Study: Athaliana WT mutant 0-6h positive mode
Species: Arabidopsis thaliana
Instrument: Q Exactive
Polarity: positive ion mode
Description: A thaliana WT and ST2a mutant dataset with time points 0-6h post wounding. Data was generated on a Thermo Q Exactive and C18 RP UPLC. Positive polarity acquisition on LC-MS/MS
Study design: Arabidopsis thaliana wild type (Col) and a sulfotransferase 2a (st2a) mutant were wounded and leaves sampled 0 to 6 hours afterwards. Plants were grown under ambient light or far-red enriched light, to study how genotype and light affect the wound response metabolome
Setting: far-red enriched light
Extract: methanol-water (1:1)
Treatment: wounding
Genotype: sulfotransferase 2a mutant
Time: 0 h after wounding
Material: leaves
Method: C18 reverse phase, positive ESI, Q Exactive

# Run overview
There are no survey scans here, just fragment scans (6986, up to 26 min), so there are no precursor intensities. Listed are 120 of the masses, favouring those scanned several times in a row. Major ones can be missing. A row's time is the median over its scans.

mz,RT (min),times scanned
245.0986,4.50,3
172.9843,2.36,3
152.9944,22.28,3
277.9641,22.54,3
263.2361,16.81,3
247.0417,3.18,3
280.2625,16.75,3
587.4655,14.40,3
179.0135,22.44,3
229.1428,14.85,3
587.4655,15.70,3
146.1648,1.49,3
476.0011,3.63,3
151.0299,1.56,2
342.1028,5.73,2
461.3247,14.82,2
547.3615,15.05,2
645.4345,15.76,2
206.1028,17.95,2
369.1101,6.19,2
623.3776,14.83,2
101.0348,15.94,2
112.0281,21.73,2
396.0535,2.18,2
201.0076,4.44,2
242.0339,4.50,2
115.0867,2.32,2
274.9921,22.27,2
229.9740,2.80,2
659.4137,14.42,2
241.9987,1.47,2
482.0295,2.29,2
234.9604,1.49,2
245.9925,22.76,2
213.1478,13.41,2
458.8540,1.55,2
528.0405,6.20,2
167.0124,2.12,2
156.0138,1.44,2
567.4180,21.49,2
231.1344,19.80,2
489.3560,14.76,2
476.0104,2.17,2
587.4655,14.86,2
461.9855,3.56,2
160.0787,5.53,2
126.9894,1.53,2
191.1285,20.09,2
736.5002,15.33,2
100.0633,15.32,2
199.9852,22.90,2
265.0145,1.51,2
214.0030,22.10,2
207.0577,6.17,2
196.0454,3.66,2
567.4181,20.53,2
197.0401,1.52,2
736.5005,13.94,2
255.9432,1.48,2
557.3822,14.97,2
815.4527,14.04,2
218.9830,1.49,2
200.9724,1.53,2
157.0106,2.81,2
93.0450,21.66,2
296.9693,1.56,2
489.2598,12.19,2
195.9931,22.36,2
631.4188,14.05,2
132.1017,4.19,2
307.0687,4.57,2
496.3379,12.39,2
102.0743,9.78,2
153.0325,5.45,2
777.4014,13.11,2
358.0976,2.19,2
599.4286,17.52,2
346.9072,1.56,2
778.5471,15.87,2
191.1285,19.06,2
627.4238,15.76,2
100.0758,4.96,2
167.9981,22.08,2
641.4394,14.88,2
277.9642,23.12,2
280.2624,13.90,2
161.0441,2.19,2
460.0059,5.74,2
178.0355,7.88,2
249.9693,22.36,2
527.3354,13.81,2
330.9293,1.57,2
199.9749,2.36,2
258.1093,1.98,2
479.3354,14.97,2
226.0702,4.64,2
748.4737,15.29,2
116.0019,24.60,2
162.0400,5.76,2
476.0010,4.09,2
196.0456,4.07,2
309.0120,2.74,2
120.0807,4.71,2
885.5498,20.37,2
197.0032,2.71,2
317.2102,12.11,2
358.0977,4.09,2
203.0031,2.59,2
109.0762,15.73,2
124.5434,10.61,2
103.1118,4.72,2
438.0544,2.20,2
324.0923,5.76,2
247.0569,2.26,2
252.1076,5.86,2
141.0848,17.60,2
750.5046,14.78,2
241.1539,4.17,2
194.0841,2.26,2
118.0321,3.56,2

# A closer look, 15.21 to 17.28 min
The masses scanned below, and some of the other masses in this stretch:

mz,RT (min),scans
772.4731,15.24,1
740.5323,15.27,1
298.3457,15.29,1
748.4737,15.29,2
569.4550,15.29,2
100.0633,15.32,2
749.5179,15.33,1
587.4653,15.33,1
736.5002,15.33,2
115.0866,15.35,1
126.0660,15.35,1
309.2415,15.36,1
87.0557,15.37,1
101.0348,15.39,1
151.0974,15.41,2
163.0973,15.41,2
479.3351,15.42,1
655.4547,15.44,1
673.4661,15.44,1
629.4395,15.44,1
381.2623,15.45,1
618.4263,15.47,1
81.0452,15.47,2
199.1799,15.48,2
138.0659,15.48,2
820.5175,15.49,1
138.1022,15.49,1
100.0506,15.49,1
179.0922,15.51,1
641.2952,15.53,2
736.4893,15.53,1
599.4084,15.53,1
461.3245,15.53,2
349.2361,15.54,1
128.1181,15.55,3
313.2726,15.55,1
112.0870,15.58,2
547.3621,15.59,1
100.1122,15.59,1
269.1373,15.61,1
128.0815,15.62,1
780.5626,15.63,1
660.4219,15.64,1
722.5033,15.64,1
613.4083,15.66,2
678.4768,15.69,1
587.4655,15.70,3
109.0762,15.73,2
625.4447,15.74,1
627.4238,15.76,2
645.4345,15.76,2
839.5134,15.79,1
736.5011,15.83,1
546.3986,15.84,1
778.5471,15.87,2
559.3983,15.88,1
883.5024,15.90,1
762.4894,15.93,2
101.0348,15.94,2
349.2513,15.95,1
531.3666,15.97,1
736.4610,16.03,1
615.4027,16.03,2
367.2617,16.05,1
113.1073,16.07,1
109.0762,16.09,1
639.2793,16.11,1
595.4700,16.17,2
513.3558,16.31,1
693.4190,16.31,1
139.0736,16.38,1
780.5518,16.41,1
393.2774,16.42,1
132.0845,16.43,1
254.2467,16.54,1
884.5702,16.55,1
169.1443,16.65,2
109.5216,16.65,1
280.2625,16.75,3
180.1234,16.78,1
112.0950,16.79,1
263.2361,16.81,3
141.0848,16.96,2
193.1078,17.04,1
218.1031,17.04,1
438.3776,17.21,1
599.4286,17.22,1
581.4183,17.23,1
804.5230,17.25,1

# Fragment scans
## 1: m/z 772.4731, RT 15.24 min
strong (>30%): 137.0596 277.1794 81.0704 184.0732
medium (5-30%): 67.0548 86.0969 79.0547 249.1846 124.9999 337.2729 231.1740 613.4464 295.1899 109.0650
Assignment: Fragments with one fitting formula: 109.0650 C7H9O+, 86.0969 C5H12N+, 81.0704 C6H9+, 79.0547 C6H7+, 67.0548 C5H7+.

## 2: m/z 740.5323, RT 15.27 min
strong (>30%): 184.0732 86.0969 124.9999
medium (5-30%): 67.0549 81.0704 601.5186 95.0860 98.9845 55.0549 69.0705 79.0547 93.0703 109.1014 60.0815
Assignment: Fragments with one fitting formula: 109.1014 C8H13+, 95.0860 C7H11+, 93.0703 C7H9+, 86.0969 C5H12N+, 81.0704 C6H9+, 79.0547 C6H7+, 69.0705 C5H9+, 67.0549 C5H7+, 60.0815 C3H10N+, 55.0549 C4H7+. Candidate ion formulas, none certain: C38H80NO8P2+ 0.22.

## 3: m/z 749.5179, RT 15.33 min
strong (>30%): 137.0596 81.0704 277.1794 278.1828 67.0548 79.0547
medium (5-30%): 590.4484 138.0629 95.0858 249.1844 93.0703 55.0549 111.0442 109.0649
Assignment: Fragments with one fitting formula: 111.0442 C6H7O2+, 109.0649 C7H9O+, 95.0858 C7H11+, 93.0703 C7H9+, 81.0704 C6H9+, 79.0547 C6H7+, 67.0548 C5H7+, 55.0549 C4H7+.

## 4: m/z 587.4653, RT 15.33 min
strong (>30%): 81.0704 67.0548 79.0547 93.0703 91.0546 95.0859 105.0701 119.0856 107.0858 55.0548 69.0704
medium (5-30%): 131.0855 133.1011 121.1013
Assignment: Tentative composition C37H63O5+.
Peak assignments:
  133.1011 C10H13+
  131.0855 C10H11+
  121.1013 C9H13+
  119.0856 C9H11+
  107.0858 C8H11+
  105.0701 C8H9+
  95.0859 C7H11+
  93.0703 C7H9+
  91.0546 C7H7+
  81.0704 C6H9+
  79.0547 C6H7+
  69.0704 C5H9+
  67.0548 C5H7+
  55.0548 C4H7+

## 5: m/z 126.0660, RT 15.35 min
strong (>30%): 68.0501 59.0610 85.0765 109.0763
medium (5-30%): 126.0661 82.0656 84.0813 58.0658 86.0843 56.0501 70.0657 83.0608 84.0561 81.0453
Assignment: Ion C5H8N3O+, likely [M+H]+ of C5H7N3O; structure open.
Peak assignments:
  126.0661 precursor
  84.0561 C3H6N3+ (loss of C2H2O)
  83.0608 C4H7N2+ (loss of HNCO)
  81.0453 C4H5N2+ (loss of CH3NO)
  70.0657 C4H8N+ (loss of CN2O)
  68.0501 C4H6N+ (loss of CH2N2O)
  59.0610 C2H7N2+ (loss of C3HNO)
  58.0658 C3H8N+ (loss of C2N2O)
  56.0501 C3H6N+ (loss of C2H2N2O)

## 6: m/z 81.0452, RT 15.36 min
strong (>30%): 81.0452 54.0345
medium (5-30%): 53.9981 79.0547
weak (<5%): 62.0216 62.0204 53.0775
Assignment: Mass differences fit HCN to 54.0345. Fragments with one fitting formula: 54.0345 C3H4N+.

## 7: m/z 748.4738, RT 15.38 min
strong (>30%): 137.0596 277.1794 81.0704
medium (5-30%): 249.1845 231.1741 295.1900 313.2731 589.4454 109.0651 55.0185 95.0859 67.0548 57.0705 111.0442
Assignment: Tentative composition C38H71NO11P+.
Peak assignments:
  589.4454 C36H61O6+
  295.1900 C17H27O4+
  277.1794 C17H25O3+
  249.1845 C16H25O2+
  231.1741 C16H23O+
  137.0596 C8H9O2+
  111.0442 C6H7O2+
  109.0651 C7H9O+
  95.0859 C7H11+
  81.0704 C6H9+
  67.0548 C5H7+
  57.0705 C4H9+
  55.0185 C3H3O+

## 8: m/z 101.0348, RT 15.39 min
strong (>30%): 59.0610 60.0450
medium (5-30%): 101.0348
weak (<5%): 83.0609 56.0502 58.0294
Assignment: Tentative composition C3H5N2O2+. Some main peaks are unassigned, so the spectrum may be mixed.

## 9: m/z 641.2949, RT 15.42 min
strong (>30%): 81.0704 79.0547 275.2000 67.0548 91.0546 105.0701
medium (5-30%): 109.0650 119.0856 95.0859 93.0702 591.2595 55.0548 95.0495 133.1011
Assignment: Ion C36H41N4O7+, likely [M+H]+ of C36H40N4O7; structure open. Likely class: Tetrapyrroles and derivatives. A better scan would help confirm this.
Peak assignments:
  591.2595 C35H35N4O5+
  275.2000 C16H25N3O+•
  133.1011 C10H13+
  119.0856 C9H11+
  109.0650 C7H9O+
  105.0701 C8H9+
  95.0859 C7H11+
  95.0495 C6H7O+
  93.0702 C7H9+
  91.0546 C7H7+
  81.0704 C6H9+
  79.0547 C6H7+
  67.0548 C5H7+
  55.0548 C4H7+

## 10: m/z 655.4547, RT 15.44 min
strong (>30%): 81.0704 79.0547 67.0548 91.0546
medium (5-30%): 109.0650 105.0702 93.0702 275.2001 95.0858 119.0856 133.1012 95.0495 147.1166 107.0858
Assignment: Tentative composition C40H63O7+. This ion alone may not settle the call.
Peak assignments:
  147.1166 C11H15+
  133.1012 C10H13+
  119.0856 C9H11+
  109.0650 C7H9O+
  107.0858 C8H11+
  105.0702 C8H9+
  95.0858 C7H11+
  95.0495 C6H7O+
  93.0702 C7H9+
  91.0546 C7H7+
  81.0704 C6H9+
  79.0547 C6H7+
  67.0548 C5H7+

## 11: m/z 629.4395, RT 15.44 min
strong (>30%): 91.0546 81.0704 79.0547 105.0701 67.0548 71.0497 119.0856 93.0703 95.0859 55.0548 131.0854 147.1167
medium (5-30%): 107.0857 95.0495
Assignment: Candidate ion formulas, none certain: C38H61O7+ 0.83. If right, neutral C38H60O7, [M+H]+. Under C38H61O7+: assigned ions: 147.1167 C11H15+, 131.0854 C10H11+, 119.0856 C9H11+, 107.0857 C8H11+, 105.0701 C8H9+, 95.0859 C7H11+, 95.0495 C6H7O+, 93.0703 C7H9+, 91.0546 C7H7+, 81.0704 C6H9+, 79.0547 C6H7+, 71.0497 C4H7O+, 67.0548 C5H7+, 55.0548 C4H7+.

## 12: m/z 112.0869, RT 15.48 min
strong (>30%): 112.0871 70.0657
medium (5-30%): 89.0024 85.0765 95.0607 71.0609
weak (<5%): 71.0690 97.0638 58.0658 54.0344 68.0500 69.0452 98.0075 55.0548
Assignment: Ion C5H10N3+, likely [M+H]+ of C5H9N3; structure open. Likely class: Azoles.
Candidates for C5H9N3 [M+H]+, with the chance of each:
  4,5-dimethyl-1H-imidazol-2-amine, Cc1nc(N)[nH]c1C, p=28%
  3,5-dimethyl-4H-imidazol-2-imine, CC1=NC(=N)N(C)C1, p=5%
  4-methyl-1,4-dihydropyrimidin-2-amine, CC1C=CNC(N)=N1, p=4%
  none of these, p=63%
Peak assignments:
  112.0871 precursor
  95.0607 C5H7N2+ (loss of NH3)
  85.0765 C4H9N2+ (loss of HCN)
  71.0609 C3H7N2+ (loss of C2H3N)
  70.0657 C4H8N+ (loss of CH2N2)
  69.0452 C3H5N2+ (loss of C2H5N)
  68.0500 C4H6N+ (loss of CH4N2)
  58.0658 C3H8N+ (loss of C2H2N2)
  55.0548 C4H7+ (loss of CH3N3)
  54.0344 C3H4N+ (loss of C2H6N2)

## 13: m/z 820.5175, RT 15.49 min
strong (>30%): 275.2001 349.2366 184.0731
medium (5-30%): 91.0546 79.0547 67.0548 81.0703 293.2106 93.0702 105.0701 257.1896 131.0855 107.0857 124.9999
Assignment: Fragments with one fitting formula: 131.0855 C10H11+, 107.0857 C8H11+, 105.0701 C8H9+, 93.0702 C7H9+, 91.0546 C7H7+, 81.0703 C6H9+, 79.0547 C6H7+, 67.0548 C5H7+.

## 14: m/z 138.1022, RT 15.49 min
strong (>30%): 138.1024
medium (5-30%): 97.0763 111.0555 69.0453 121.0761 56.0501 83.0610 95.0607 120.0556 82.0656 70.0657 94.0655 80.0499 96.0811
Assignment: Ion formula C7H12N3+; adduct and structure open.
Peak assignments:
  138.1024 precursor
  121.0761 C7H9N2+ (loss of NH3)
  97.0763 C5H9N2+ (loss of C2H3N)
  96.0811 C6H10N+ (loss of CH2N2)
  95.0607 C5H7N2+ (loss of C2H5N)
  94.0655 C6H8N+ (loss of CH4N2)
  83.0610 C4H7N2+ (loss of C3H5N)
  82.0656 C5H8N+ (loss of C2H4N2)
  80.0499 C5H6N+ (loss of C2H6N2)
  70.0657 C4H8N+ (loss of C3H4N2)
  69.0453 C3H5N2+ (loss of C4H7N)
  56.0501 C3H6N+ (loss of C4H6N2)

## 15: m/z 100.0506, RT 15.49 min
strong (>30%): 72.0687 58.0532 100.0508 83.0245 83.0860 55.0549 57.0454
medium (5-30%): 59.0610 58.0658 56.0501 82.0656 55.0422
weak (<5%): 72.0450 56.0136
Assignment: Mass differences fit NH3 to 83.0245, HNCO to 57.0454. Fragments with one fitting formula: 83.0245 C3H3N2O+, 57.0454 C2H5N2+, 56.0501 C3H6N+, 55.0549 C4H7+.

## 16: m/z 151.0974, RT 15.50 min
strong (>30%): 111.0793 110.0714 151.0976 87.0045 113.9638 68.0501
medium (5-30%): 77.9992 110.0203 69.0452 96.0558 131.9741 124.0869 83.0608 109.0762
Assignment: Ion formula C7H11N4+; adduct and structure open.
Peak assignments:
  151.0976 precursor
  124.0869 C6H10N3+ (loss of HCN)
  110.0714 C5H8N3+ (loss of C2H3N)
  109.0762 C6H9N2+ (loss of CH2N2)
  96.0558 C4H6N3+ (loss of C3H5N)
  83.0608 C4H7N2+ (loss of C3H4N2)
  69.0452 C3H5N2+ (loss of C4H6N2)
  68.0501 C4H6N+ (loss of C3H5N3)

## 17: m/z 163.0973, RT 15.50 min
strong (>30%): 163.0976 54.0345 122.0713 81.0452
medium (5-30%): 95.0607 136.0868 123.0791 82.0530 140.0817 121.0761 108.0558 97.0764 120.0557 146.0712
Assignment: Ion formula C8H11N4+; adduct and structure open.
Peak assignments:
  163.0976 precursor
  146.0712 C8H8N3+ (loss of NH3)
  136.0868 C7H10N3+ (loss of HCN)
  123.0791 C6H9N3+•
  122.0713 C6H8N3+ (loss of C2H3N)
  121.0761 C7H9N2+ (loss of CH2N2)
  120.0557 C6H6N3+ (loss of C2H5N)
  108.0558 C5H6N3+ (loss of C3H5N)
  97.0764 C5H9N2+ (loss of C3H2N2)
  95.0607 C5H7N2+ (loss of C3H4N2)
  81.0452 C4H5N2+ (loss of C4H6N2)
  54.0345 C3H4N+

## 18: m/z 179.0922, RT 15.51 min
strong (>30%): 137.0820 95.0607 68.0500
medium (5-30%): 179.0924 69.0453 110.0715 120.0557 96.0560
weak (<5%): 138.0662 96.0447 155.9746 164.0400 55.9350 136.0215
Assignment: Ion formula C8H11N4O+; adduct and structure open.
Peak assignments:
  179.0924 precursor
  138.0662 C6H8N3O+ (loss of C2H3N)
  137.0820 C6H9N4+ (loss of C2H2O)
  120.0557 C6H6N3+ (loss of C2H5NO)
  110.0715 C5H8N3+ (loss of C3H3NO)
  96.0560 C4H6N3+ (loss of C4H5NO)
  96.0447 C5H6NO+ (loss of C3H5N3)
  95.0607 C5H7N2+ (loss of C3H4N2O)
  69.0453 C3H5N2+
  68.0500 C4H6N+

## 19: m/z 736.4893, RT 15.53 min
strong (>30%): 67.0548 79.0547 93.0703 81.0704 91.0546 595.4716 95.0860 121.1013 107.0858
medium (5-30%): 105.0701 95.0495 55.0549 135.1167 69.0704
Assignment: Lipid: PE 36:6 (C41H70NO8P, [M+H]+). Sum composition; the individual chains are not resolved.
Peak assignments:
  135.1167 C10H15+
  121.1013 C9H13+
  107.0858 C8H11+
  105.0701 C8H9+
  95.0860 C7H11+
  95.0495 C6H7O+
  93.0703 C7H9+
  91.0546 C7H7+
  81.0704 C6H9+
  79.0547 C6H7+
  69.0704 C5H9+
  67.0548 C5H7+
  55.0549 C4H7+

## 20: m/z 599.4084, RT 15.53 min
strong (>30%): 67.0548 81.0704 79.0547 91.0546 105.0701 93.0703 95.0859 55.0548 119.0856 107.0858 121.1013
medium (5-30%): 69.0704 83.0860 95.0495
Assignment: Tentative composition C40H55O4+.
Peak assignments:
  121.1013 C9H13+
  119.0856 C9H11+
  107.0858 C8H11+
  105.0701 C8H9+
  95.0859 C7H11+
  95.0495 C6H7O+
  93.0703 C7H9+
  91.0546 C7H7+
  83.0860 C6H11+
  81.0704 C6H9+
  79.0547 C6H7+
  69.0704 C5H9+
  67.0548 C5H7+
  55.0548 C4H7+

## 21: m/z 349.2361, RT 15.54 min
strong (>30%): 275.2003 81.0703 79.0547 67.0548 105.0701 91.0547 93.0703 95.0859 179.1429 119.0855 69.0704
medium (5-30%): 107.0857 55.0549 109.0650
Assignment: Ion formula C21H33O4+; adduct and structure open.
Peak assignments:
  275.2003 C18H27O2+ (loss of C3H6O2)
  179.1429 C12H19O+
  119.0855 C9H11+
  109.0650 C7H9O+
  107.0857 C8H11+
  105.0701 C8H9+
  95.0859 C7H11+
  93.0703 C7H9+
  91.0547 C7H7+
  81.0703 C6H9+
  79.0547 C6H7+
  69.0704 C5H9+
  67.0548 C5H7+
  55.0549 C4H7+

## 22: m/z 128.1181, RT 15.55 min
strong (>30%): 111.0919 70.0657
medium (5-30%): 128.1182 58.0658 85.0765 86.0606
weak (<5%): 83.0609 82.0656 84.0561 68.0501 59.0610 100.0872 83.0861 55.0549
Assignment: Ion formula C6H14N3+; adduct and structure open.
Candidates for C6H13N3 [M+H]+, with the chance of each:
  3-(3-aminopropylamino)propanenitrile, N#CCCNCCCN, p=10%
  (2-methyl-1,4,5,6-tetrahydropyrimidin-6-yl)methanamine, CC1=NCCC(CN)N1, p=6%
  none of these, p=84%
Peak assignments:
  128.1182 precursor
  111.0919 C6H11N2+ (loss of NH3)
  85.0765 C4H9N2+ (loss of C2H5N)
  84.0561 C3H6N3+ (loss of C3H8)
  83.0609 C4H7N2+ (loss of C2H7N)
  82.0656 C5H8N+ (loss of CH6N2)
  70.0657 C4H8N+ (loss of C2H6N2)
  58.0658 C3H8N+ (loss of C3H6N2)

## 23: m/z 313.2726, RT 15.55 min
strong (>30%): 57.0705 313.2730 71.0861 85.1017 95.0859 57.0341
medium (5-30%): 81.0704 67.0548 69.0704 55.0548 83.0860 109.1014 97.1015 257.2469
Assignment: Ion formula C19H37O3+; adduct and structure open. Likely class: Glycerolipids.
Peak assignments:
  313.2730 precursor
  109.1014 C8H13+
  97.1015 C7H13+
  95.0859 C7H11+
  85.1017 C6H13+
  83.0860 C6H11+
  81.0704 C6H9+
  71.0861 C5H11+
  69.0704 C5H9+
  67.0548 C5H7+
  57.0705 C4H9+
  57.0341 C3H5O+
  55.0548 C4H7+

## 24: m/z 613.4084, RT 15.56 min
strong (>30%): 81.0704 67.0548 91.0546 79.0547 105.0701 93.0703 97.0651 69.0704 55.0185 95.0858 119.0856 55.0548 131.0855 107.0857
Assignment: Tentative composition C37H57O7+. This ion alone may not settle the call.
Peak assignments:
  131.0855 C10H11+
  119.0856 C9H11+
  107.0857 C8H11+
  105.0701 C8H9+
  97.0651 C6H9O+
  95.0858 C7H11+
  93.0703 C7H9+
  91.0546 C7H7+
  81.0704 C6H9+
  79.0547 C6H7+
  69.0704 C5H9+
  67.0548 C5H7+
  55.0548 C4H7+
  55.0185 C3H3O+

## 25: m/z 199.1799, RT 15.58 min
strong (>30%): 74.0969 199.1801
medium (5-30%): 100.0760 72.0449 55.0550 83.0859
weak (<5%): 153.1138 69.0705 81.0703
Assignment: Ion C11H23N2O+, likely [M+H]+ of C11H22N2O; structure open. Likely class: Organic carbonic acids and derivatives.
Candidates for C11H22N2O [M+H]+, with the chance of each:
  3-cyclohexyl-1,1-diethylurea, CCN(CC)C(=O)NC1CCCCC1, p=20%
  none of these, p=80%
Peak assignments:
  199.1801 precursor
  100.0760 C5H10NO+ (loss of C6H13N)
  83.0859 C6H11+
  74.0969 C4H12N+
  72.0449 C3H6NO+
  55.0550 C4H7+

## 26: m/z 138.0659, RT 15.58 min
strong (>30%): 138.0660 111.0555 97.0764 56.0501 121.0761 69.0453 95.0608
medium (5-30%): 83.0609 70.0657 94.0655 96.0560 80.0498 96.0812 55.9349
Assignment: Ion formula C6H8N3O+; adduct and structure open.
Peak assignments:
  138.0660 precursor
  111.0555 C5H7N2O+ (loss of HCN)
  96.0560 C4H6N3+ (loss of C2H2O)
  95.0608 C5H7N2+ (loss of HNCO)
  83.0609 C4H7N2+ (loss of C2HNO)
  80.0498 C5H6N+ (loss of CH2N2O)
  70.0657 C4H8N+ (loss of C2N2O)
  69.0453 C3H5N2+ (loss of C3H3NO)
  56.0501 C3H6N+ (loss of C3H2N2O)

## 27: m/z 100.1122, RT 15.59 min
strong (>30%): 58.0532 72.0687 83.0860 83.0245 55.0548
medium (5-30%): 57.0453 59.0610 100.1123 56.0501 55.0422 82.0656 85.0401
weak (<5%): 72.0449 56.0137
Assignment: Tentative composition C6H14N+. A better scan would help confirm this. Some main peaks are unassigned, so the spectrum may be mixed.

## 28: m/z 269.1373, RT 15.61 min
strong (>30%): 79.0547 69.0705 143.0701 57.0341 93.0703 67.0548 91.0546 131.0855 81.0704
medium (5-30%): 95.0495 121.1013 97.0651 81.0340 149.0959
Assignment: Ion C14H21O5+, likely [M+H]+ of C14H20O5; structure open.
Peak assignments:
  149.0959 C10H13O+
  143.0701 C7H11O3+
  131.0855 C10H11+
  121.1013 C9H13+
  97.0651 C6H9O+
  95.0495 C6H7O+
  93.0703 C7H9+
  91.0546 C7H7+
  81.0704 C6H9+
  81.0340 C5H5O+
  79.0547 C6H7+
  69.0705 C5H9+
  67.0548 C5H7+
  57.0341 C3H5O+

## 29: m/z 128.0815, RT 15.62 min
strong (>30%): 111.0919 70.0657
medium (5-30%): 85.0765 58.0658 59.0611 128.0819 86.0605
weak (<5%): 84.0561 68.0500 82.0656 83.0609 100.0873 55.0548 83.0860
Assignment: Tentative composition C5H10N3O+. Some main peaks are unassigned, so the spectrum may be mixed.

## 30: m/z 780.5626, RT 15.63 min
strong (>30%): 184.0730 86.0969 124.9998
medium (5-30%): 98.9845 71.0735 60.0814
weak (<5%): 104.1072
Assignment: Fragments with one fitting formula: 86.0969 C5H12N+, 60.0814 C3H10N+.

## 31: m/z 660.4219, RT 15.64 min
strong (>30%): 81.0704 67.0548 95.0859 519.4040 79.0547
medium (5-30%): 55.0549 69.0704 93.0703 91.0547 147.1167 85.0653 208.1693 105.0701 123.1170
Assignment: Tentative composition C34H63NO9P+.
Peak assignments:
  519.4040 C32H55O5+
  208.1693 C13H22NO+
  147.1167 C11H15+
  123.1170 C9H15+
  105.0701 C8H9+
  95.0859 C7H11+
  93.0703 C7H9+
  91.0547 C7H7+
  85.0653 C5H9O+
  81.0704 C6H9+
  79.0547 C6H7+
  69.0704 C5H9+
  67.0548 C5H7+
  55.0549 C4H7+

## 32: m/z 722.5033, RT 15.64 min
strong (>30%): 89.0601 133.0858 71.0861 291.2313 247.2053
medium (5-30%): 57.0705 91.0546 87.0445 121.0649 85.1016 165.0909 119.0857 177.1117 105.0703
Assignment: [M+NH4]+ of C37H68O12; a weak lead is CCCCCCCCCc1ccc(OCCOCCOCCOCCOCCOCCOCCOCCOCCOCCOCCO)cc1 or something close to it. Likely class: Phenol ethers.
Candidates for C37H68O12 [M+NH4]+, with the chance of each:
  CCCCCCCCCc1ccc(OCCOCCOCCOCCOCCOCCOCCOCCOCCOCCOCCO)cc1, p=29%
  CCCCCCC(C)(C)c1ccc(OCCOCCOCCOCCOCCOCCOCCOCCOCCOCCOCCO)cc1, p=11%
  CCC(C)CCC(CC)c1ccc(OCCOCCOCCOCCOCCOCCOCCOCCOCCOCCOCCO)cc1, p=6%
  none of these, p=54%
Peak assignments:
  247.2053 C17H27O+
  177.1117 C8H17O4+
  165.0909 C10H13O2+
  133.0858 C6H13O3+
  121.0649 C8H9O+
  119.0857 C9H11+
  105.0703 C8H9+
  91.0546 C7H7+
  89.0601 C4H9O2+
  87.0445 C4H7O2+
  85.1016 C6H13+
  71.0861 C5H11+
  57.0705 C4H9+

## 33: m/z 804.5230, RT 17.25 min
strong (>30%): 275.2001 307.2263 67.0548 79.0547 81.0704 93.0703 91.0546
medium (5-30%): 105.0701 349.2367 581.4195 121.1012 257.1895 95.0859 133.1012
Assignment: Fragments with one fitting formula: 133.1012 C10H13+, 121.1012 C9H13+, 105.0701 C8H9+, 95.0859 C7H11+, 93.0703 C7H9+, 91.0546 C7H7+, 81.0704 C6H9+, 79.0547 C6H7+, 67.0548 C5H7+.

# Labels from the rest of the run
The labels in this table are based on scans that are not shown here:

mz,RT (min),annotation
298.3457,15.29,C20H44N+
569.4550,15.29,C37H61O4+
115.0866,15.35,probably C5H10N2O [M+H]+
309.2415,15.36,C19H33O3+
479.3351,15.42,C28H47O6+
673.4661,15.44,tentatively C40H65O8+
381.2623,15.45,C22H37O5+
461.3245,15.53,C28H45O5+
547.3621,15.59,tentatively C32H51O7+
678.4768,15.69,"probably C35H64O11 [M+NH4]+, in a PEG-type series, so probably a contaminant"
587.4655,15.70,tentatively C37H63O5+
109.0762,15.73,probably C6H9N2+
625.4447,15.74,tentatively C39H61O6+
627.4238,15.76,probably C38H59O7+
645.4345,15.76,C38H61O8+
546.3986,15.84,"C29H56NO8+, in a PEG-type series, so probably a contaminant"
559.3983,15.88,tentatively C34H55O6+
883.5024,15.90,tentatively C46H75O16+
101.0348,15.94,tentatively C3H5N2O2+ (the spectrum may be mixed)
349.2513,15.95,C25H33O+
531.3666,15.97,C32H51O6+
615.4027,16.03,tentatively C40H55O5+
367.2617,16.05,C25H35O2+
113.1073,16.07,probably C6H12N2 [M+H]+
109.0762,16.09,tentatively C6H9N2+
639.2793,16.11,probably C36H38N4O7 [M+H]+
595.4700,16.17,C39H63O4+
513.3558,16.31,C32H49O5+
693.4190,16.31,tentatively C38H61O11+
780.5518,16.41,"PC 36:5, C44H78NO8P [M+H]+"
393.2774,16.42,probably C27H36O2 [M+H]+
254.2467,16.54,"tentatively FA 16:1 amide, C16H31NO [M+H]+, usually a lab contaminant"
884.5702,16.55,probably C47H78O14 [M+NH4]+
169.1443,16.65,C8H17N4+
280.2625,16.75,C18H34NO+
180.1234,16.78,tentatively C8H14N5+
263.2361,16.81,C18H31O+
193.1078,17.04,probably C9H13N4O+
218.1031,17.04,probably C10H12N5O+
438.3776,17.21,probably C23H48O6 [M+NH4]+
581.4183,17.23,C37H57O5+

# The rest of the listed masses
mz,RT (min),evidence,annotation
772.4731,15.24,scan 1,unlabelled
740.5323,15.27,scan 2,unlabelled
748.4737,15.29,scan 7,tentatively C38H71NO11P+
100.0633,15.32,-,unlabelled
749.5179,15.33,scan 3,unlabelled
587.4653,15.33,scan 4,tentatively C37H63O5+
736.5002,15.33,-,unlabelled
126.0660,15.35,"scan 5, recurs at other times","probably C5H7N3O [M+H]+ (perhaps background, or a peak's tail)"
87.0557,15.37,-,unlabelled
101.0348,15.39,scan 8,tentatively C3H5N2O2+ (the spectrum may be mixed)
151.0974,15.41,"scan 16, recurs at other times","C7H11N4+ (perhaps background, or a peak's tail)"
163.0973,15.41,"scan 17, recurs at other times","C8H11N4+ (perhaps background, or a peak's tail)"
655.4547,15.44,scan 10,tentatively C40H63O7+
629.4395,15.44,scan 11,unlabelled
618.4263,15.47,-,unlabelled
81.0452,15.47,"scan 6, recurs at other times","unlabelled (perhaps background, or a peak's tail)"
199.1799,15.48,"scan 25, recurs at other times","probably C11H22N2O [M+H]+ (perhaps background, or a peak's tail)"
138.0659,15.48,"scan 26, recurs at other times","C6H8N3O+ (perhaps background, or a peak's tail)"
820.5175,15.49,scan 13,unlabelled
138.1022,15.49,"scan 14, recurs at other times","C7H12N3+ (perhaps background, or a peak's tail)"
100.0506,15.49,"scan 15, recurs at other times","unlabelled (perhaps background, or a peak's tail)"
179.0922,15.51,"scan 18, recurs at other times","C8H11N4O+ (perhaps background, or a peak's tail)"
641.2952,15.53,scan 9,probably C36H40N4O7 [M+H]+
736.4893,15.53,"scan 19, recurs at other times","PE 36:6, C41H70NO8P [M+H]+ (perhaps background, or a peak's tail)"
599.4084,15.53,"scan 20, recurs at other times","tentatively C40H55O4+ (perhaps background, or a peak's tail)"
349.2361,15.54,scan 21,C21H33O4+
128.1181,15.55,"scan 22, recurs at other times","C6H14N3+ (perhaps background, or a peak's tail)"
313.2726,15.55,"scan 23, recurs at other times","C19H37O3+ (perhaps background, or a peak's tail)"
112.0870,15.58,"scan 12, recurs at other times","probably C5H9N3 [M+H]+ (perhaps background, or a peak's tail)"
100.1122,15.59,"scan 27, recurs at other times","tentatively C6H14N+ (the spectrum may be mixed) (perhaps background, or a peak's tail)"
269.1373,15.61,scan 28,probably C14H20O5 [M+H]+
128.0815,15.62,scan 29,tentatively C5H10N3O+ (the spectrum may be mixed)
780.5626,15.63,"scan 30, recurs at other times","unlabelled (perhaps background, or a peak's tail)"
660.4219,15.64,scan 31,tentatively C34H63NO9P+
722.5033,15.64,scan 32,"tentatively CCCCCCCCCc1ccc(OCCOCCOCCOCCOCCOCCOCCOCCOCCOCCOCCO)cc1 or an isomer, C37H68O12 [M+NH4]+, usually a lab contaminant"
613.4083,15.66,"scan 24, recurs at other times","tentatively C37H57O7+ (perhaps background, or a peak's tail)"
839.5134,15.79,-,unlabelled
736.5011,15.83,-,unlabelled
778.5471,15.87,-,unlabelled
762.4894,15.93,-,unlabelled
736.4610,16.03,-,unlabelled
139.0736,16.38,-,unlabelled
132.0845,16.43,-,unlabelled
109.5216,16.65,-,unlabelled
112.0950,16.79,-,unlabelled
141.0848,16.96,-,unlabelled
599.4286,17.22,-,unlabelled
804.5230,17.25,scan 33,unlabelled